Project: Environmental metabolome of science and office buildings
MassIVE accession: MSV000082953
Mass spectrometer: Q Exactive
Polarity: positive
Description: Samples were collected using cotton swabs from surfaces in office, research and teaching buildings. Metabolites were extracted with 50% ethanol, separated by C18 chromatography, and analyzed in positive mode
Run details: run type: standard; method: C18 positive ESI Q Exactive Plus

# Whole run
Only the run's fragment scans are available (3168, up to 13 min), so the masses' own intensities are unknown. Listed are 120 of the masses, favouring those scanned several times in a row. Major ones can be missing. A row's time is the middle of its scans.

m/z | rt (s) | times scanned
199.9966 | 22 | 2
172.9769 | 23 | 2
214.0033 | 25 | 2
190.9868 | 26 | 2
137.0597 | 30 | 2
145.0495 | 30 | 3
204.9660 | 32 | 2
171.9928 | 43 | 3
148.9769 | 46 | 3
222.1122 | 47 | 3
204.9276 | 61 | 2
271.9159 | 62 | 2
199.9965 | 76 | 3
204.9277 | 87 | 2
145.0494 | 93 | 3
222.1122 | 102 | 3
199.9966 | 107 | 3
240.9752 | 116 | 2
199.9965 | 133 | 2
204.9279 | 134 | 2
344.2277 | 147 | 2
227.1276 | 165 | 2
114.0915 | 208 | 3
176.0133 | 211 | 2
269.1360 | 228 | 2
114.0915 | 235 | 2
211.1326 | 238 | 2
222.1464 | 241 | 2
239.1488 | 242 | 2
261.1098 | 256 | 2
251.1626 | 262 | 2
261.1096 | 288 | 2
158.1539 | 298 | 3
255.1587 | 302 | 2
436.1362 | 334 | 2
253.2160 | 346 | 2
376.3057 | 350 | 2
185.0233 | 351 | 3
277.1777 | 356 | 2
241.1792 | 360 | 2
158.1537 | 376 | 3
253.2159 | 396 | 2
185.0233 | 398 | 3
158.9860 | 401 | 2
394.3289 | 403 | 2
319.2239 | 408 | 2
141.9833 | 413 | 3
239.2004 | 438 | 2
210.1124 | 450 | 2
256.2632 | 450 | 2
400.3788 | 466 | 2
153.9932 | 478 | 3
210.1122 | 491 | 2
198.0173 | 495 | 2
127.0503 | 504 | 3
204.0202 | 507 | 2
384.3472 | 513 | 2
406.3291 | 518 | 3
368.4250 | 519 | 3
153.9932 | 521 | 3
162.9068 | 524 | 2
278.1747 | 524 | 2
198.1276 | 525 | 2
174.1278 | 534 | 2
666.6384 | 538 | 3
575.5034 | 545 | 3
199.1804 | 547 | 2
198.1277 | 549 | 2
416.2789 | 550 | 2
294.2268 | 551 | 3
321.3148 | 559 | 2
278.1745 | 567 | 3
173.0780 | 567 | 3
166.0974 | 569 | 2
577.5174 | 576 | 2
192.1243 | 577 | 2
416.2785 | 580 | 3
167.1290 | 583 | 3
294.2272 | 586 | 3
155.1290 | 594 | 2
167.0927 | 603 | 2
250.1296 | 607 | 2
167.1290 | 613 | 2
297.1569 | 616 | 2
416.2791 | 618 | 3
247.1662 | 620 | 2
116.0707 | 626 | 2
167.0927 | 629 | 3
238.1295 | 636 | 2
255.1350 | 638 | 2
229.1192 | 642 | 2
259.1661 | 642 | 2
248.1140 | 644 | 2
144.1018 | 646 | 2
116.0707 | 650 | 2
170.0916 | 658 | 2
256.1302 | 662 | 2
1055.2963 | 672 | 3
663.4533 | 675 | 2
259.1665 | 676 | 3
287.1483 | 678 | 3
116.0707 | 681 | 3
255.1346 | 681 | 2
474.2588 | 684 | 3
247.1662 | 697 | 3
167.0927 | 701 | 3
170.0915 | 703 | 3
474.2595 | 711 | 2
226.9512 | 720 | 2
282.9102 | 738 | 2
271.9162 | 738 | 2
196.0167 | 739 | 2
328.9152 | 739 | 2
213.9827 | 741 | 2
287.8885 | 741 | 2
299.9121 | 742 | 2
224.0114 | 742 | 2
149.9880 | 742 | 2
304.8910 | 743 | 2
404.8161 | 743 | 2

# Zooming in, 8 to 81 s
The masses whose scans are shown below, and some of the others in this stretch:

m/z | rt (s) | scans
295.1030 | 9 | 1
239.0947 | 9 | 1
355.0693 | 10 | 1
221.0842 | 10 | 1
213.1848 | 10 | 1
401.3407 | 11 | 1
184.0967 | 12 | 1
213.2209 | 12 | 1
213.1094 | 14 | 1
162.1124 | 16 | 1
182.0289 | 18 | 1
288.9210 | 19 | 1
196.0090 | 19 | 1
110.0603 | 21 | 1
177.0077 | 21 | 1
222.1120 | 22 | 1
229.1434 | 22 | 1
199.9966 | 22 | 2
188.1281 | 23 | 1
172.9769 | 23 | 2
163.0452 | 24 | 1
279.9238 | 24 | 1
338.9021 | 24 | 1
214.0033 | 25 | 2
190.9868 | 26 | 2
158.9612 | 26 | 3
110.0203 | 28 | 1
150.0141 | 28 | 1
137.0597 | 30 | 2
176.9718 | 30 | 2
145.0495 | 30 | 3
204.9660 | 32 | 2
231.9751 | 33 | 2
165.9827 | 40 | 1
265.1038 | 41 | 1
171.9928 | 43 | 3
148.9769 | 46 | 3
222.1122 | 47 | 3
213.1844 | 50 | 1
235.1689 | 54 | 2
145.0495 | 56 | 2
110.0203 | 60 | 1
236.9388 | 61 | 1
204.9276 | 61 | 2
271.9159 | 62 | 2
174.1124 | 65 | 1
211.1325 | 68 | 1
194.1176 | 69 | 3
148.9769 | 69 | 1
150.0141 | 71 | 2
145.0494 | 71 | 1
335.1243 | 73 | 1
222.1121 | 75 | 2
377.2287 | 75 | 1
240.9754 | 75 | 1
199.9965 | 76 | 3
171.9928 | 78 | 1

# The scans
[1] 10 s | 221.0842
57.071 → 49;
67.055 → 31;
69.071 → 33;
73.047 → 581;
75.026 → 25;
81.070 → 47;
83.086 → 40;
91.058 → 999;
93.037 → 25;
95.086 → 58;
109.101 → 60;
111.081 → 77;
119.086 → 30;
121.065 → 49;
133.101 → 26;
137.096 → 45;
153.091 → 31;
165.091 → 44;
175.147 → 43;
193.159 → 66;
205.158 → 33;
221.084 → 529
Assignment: Small ions: 111.081 C7H11O+, 109.101 C8H13+, 95.086 C7H11+. Formula: undetermined. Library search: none.

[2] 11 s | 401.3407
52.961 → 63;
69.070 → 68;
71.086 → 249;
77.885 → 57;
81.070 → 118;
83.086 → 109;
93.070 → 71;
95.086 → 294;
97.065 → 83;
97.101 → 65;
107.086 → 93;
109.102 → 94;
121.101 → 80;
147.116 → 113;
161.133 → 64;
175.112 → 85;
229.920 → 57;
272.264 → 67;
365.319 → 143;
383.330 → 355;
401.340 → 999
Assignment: The ion is C27H45O2+. This scan alone may not settle the call.
Assigned peaks: 69.070 C5H9+; 71.086 C5H11+; 81.070 C6H9+; 83.086 C6H11+; 93.070 C7H9+; 95.086 C7H11+; 97.065 C6H9O+; 97.101 C7H13+; 107.086 C8H11+; 109.102 C8H13+; 121.101 C9H13+; 161.133 C12H17+; 175.112 C12H15O+; 401.340 C27H45O2+ (precursor)

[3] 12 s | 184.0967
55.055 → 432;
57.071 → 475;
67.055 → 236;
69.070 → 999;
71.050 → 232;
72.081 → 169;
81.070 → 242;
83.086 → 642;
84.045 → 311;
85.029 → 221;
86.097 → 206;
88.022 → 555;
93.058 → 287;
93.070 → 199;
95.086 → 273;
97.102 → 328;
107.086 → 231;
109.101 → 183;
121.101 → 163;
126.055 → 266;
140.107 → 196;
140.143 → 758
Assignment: Likely formula C9H13NO3 ([M+H]+, ion C9H14NO3+).
Assigned peaks: 55.055 C4H7+; 57.071 C4H9+; 67.055 C5H7+; 69.070 C5H9+; 71.050 C4H7O+; 72.081 C4H10N+; 81.070 C6H9+; 83.086 C6H11+; 84.045 C4H6NO+; 85.029 C4H5O2+ loss of C5H9NO; 86.097 C5H12N+ loss of C4H2O3; 93.058 C6H7N+•; 93.070 C7H9+ loss of C2H5NO3; 95.086 C7H11+ loss of C2H3NO3; 97.102 C7H13+ loss of C2HNO3; 107.086 C8H11+ loss of CH3NO3; 109.101 C8H13+ loss of CHNO3; 126.055 C6H8NO2+ loss of C3H6O; 140.107 C8H14NO+ loss of CO2

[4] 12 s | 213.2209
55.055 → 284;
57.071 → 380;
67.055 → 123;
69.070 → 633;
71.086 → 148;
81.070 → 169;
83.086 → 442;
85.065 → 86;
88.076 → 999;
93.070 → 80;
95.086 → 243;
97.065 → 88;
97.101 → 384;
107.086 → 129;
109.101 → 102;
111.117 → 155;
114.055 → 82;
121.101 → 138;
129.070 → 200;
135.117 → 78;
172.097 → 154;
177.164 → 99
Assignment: Likely formula C14H28O ([M+H]+, ion C14H29O+).
Assigned peaks: 55.055 C4H7+; 57.071 C4H9+; 67.055 C5H7+; 69.070 C5H9+; 71.086 C5H11+; 81.070 C6H9+; 83.086 C6H11+; 85.065 C5H9O+; 95.086 C7H11+; 97.101 C7H13+; 109.101 C8H13+; 111.117 C8H15+

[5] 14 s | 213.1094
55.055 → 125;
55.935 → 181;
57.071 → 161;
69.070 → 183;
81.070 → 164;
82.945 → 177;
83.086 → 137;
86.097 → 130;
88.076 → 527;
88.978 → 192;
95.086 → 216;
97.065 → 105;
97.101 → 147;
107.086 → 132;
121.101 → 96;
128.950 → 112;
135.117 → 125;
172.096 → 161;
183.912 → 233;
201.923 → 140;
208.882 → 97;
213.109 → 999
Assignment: Small ions: 97.101 C7H13+, 83.086 C6H11+, 69.070 C5H9+, 57.071 C4H9+, 55.055 C4H7+. Formula: undetermined. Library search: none.

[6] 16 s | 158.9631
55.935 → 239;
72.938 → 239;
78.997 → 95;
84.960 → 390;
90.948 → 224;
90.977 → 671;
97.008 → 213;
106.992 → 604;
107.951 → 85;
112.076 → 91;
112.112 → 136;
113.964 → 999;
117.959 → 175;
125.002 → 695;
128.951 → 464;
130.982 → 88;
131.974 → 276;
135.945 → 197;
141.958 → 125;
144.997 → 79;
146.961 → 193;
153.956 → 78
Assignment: Reads as salt cluster ion.

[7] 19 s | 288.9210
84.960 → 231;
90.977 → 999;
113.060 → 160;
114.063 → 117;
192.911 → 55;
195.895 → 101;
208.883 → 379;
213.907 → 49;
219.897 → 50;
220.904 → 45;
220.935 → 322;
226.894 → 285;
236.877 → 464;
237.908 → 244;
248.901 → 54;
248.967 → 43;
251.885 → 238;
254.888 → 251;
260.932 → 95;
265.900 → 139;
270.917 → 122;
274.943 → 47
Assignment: Reads as inorganic or metal-containing ion.

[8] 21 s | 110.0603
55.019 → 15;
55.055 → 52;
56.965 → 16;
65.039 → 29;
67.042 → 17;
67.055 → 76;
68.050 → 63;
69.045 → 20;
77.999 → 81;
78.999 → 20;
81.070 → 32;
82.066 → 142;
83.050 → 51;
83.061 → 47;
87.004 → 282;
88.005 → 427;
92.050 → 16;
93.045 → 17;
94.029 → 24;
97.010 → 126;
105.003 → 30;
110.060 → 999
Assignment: The ion is C6H8NO+. This scan alone may not settle the call.

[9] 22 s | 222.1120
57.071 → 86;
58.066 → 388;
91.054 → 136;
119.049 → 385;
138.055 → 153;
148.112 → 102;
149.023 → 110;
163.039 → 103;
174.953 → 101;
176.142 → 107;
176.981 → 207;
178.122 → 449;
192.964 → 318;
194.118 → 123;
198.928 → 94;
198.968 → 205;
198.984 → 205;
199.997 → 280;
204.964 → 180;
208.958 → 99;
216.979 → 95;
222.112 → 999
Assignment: Likely formula C12H15NO3 ([M+H]+, ion C12H16NO3+).
Assigned peaks: 57.071 C4H9+; 58.066 C3H8N+; 91.054 C7H7+; 119.049 C8H7O+; 138.055 C7H8NO2+ loss of C5H8O; 148.112 C10H14N+ loss of C2H2O3; 149.023 C8H5O3+ loss of C4H11N; 163.039 C9H7O3+ loss of C3H9N; 178.122 C11H16NO+ loss of CO2; 194.118 C11H16NO2+ loss of CO; 222.112 C12H16NO3+ (precursor)

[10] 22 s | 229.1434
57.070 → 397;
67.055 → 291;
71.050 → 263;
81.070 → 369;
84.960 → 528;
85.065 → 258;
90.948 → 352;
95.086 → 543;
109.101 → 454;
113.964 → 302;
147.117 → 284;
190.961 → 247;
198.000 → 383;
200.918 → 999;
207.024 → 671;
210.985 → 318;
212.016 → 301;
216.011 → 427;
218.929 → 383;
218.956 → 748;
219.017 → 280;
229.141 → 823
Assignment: Small ions: 109.101 C8H13+, 95.086 C7H11+, 85.065 C5H9O+, 81.070 C6H9+, 71.050 C4H7O+, 67.055 C5H7+, 57.070 C4H9+. Formula: undetermined. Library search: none.

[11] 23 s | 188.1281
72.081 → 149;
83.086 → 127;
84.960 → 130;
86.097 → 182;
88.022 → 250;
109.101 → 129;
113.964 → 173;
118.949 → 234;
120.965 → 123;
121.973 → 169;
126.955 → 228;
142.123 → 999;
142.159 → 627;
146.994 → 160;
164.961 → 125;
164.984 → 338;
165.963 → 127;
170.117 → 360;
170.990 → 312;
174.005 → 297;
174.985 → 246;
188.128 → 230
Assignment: Likely formula C9H17NO3 ([M+H]+, ion C9H18NO3+).

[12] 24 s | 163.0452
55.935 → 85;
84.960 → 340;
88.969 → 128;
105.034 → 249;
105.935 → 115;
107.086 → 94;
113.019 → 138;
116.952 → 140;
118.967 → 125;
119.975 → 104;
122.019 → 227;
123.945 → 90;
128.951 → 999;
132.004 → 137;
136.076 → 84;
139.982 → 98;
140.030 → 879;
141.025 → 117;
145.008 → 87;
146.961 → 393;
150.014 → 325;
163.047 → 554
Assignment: Neutral losses: CH5N to 132.004. Formula: undetermined. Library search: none.

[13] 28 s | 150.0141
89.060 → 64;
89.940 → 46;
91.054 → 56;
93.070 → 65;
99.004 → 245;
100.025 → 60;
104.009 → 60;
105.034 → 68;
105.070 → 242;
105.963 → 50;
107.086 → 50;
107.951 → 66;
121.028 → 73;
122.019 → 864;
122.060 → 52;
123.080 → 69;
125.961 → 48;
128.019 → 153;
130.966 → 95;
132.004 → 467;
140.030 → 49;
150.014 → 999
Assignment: Neutral losses: H2O to 132.004, CO to 122.019. Formula: undetermined. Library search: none.

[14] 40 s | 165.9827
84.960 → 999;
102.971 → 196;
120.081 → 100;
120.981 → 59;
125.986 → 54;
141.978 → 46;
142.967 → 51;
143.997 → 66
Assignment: Reads as inorganic or metal-containing ion.

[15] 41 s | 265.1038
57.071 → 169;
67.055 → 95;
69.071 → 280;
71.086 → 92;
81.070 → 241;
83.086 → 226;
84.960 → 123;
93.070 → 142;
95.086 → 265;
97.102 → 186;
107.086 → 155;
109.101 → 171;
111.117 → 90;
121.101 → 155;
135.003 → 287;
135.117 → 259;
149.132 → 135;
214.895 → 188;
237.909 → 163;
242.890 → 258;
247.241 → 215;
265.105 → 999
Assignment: Small ions: 135.117 C10H15+, 121.101 C9H13+, 111.117 C8H15+, 109.101 C8H13+, 107.086 C8H11+, 97.102 C7H13+, 95.086 C7H11+, 93.070 C7H9+, 83.086 C6H11+, 81.070 C6H9+, 71.086 C5H11+, 69.071 C5H9+, 67.055 C5H7+, 57.071 C4H9+. Formula: undetermined. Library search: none.

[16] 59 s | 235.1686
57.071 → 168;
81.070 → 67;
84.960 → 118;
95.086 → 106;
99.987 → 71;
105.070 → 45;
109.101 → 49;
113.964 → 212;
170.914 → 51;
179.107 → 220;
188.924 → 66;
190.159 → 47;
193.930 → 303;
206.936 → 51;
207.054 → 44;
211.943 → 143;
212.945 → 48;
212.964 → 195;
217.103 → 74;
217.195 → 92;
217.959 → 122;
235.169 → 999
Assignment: Likely formula C15H22O2 ([M+H]+, ion C15H23O2+).

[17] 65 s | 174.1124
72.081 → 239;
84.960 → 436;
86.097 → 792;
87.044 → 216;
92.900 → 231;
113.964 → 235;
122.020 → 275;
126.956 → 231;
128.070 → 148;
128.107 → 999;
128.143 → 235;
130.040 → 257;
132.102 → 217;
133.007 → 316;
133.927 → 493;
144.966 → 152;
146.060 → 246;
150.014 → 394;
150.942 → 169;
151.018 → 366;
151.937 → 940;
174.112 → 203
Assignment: Likely formula C8H15NO3 ([M+H]+, ion C8H16NO3+).

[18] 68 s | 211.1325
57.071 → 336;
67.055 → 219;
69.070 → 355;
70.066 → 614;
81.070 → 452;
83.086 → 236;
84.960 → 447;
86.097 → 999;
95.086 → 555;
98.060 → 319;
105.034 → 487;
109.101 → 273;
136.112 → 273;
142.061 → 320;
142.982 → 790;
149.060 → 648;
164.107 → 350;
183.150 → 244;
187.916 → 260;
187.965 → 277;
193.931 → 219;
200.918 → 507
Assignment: Small ions: 142.061 C5H8N3O2+, 136.112 C9H14N+, 109.101 C8H13+, 95.086 C7H11+, 86.097 C5H12N+, 83.086 C6H11+, 81.070 C6H9+, 69.070 C5H9+, 67.055 C5H7+, 57.071 C4H9+. Commonly read as 86.097 (leucine or isoleucine immonium), though other structures fit. Formula: undetermined. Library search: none.

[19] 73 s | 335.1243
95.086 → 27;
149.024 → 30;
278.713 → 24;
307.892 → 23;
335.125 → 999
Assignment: Likely Benzyl butyl phthalate, CCCCOC(=O)c1ccccc1C(=O)OCc1ccccc1 or a close isomer (C19H20O4, [M+Na]+). Another ion of the same compound would help confirm this.
Assigned peaks: 95.086 C7H11+; 149.024 C8H5O3+; 335.125 C19H20NaO4+ (precursor)

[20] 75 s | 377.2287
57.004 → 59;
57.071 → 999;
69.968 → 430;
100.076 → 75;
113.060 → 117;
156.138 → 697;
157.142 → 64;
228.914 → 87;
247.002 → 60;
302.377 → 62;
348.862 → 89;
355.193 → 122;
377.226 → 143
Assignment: Small ions: 113.060 C6H9O2+, 100.076 C5H10NO+, 57.071 C4H9+. Formula: undetermined. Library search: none.

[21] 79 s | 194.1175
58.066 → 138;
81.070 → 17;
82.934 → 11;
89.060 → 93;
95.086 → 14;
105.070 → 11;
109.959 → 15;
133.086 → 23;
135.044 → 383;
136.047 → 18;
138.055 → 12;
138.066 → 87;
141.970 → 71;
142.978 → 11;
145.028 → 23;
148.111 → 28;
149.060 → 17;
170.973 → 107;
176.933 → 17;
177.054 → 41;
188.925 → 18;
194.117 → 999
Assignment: Likely formula C11H15NO2 ([M+H]+, ion C11H16NO2+).
Assigned peaks: 58.066 C3H8N+; 81.070 C6H9+; 135.044 C8H7O2+ loss of C3H9N; 148.111 C10H14N+ loss of CH2O2; 149.060 C9H9O2+ loss of C2H7N; 194.117 C11H16NO2+ (precursor)
Possible structures for C11H15NO2 [M+H]+ (probability): 0.15 Butyl 4-aminobenzoate, CCCCOC(=O)c1ccc(N)cc1; 0.85 something else

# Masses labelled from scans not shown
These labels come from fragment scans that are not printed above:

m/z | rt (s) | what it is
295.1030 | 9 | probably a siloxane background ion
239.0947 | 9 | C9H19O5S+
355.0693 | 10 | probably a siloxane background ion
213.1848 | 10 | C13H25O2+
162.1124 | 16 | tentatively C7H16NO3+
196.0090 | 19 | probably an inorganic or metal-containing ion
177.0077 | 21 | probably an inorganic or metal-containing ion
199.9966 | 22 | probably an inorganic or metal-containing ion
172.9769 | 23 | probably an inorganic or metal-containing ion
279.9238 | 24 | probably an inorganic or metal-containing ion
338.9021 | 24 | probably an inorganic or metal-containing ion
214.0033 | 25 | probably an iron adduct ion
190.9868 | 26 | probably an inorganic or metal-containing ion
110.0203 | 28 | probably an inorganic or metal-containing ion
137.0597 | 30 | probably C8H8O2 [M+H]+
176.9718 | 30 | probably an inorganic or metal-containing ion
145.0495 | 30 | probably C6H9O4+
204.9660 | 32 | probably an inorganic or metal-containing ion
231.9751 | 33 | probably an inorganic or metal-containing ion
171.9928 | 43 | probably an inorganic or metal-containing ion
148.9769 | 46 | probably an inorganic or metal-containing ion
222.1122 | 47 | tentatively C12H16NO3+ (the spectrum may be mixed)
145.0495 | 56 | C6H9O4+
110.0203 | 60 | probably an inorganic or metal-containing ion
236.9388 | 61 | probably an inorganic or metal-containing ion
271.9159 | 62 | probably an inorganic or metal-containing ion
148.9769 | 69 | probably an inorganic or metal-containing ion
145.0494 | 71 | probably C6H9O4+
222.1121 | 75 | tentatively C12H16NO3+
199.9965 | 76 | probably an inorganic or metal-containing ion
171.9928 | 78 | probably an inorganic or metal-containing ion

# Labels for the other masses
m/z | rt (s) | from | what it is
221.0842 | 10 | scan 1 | no label
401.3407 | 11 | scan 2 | probably C27H45O2+
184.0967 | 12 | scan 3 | probably C9H13NO3 [M+H]+
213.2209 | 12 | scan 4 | probably C14H28O [M+H]+
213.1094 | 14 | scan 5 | no label
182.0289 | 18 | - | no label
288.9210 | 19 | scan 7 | probably an inorganic or metal-containing ion
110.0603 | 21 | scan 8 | probably C6H8NO+
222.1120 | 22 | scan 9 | probably C12H15NO3 [M+H]+
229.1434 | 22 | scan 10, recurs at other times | no label (perhaps background, or a peak's tail)
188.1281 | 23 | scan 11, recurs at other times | probably C9H17NO3 [M+H]+ (perhaps background, or a peak's tail)
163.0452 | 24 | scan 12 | no label
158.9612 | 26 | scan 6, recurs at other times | probably a salt cluster ion (perhaps background, or a peak's tail)
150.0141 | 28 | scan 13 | no label
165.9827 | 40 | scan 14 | probably an inorganic or metal-containing ion
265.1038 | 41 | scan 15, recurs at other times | no label (perhaps background, or a peak's tail)
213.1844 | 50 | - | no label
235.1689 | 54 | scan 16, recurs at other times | probably C15H22O2 [M+H]+ (perhaps background, or a peak's tail)
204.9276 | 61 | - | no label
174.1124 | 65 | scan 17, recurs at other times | probably C8H15NO3 [M+H]+ (perhaps background, or a peak's tail)
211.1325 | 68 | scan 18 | no label
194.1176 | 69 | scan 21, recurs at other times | probably C11H15NO2 [M+H]+ (perhaps background, or a peak's tail)
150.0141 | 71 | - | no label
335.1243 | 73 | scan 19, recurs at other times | likely Benzyl butyl phthalate or an isomer, C19H20O4 [M+Na]+, usually a lab contaminant (perhaps background, or a peak's tail)
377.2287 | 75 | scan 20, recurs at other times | no label (perhaps background, or a peak's tail)
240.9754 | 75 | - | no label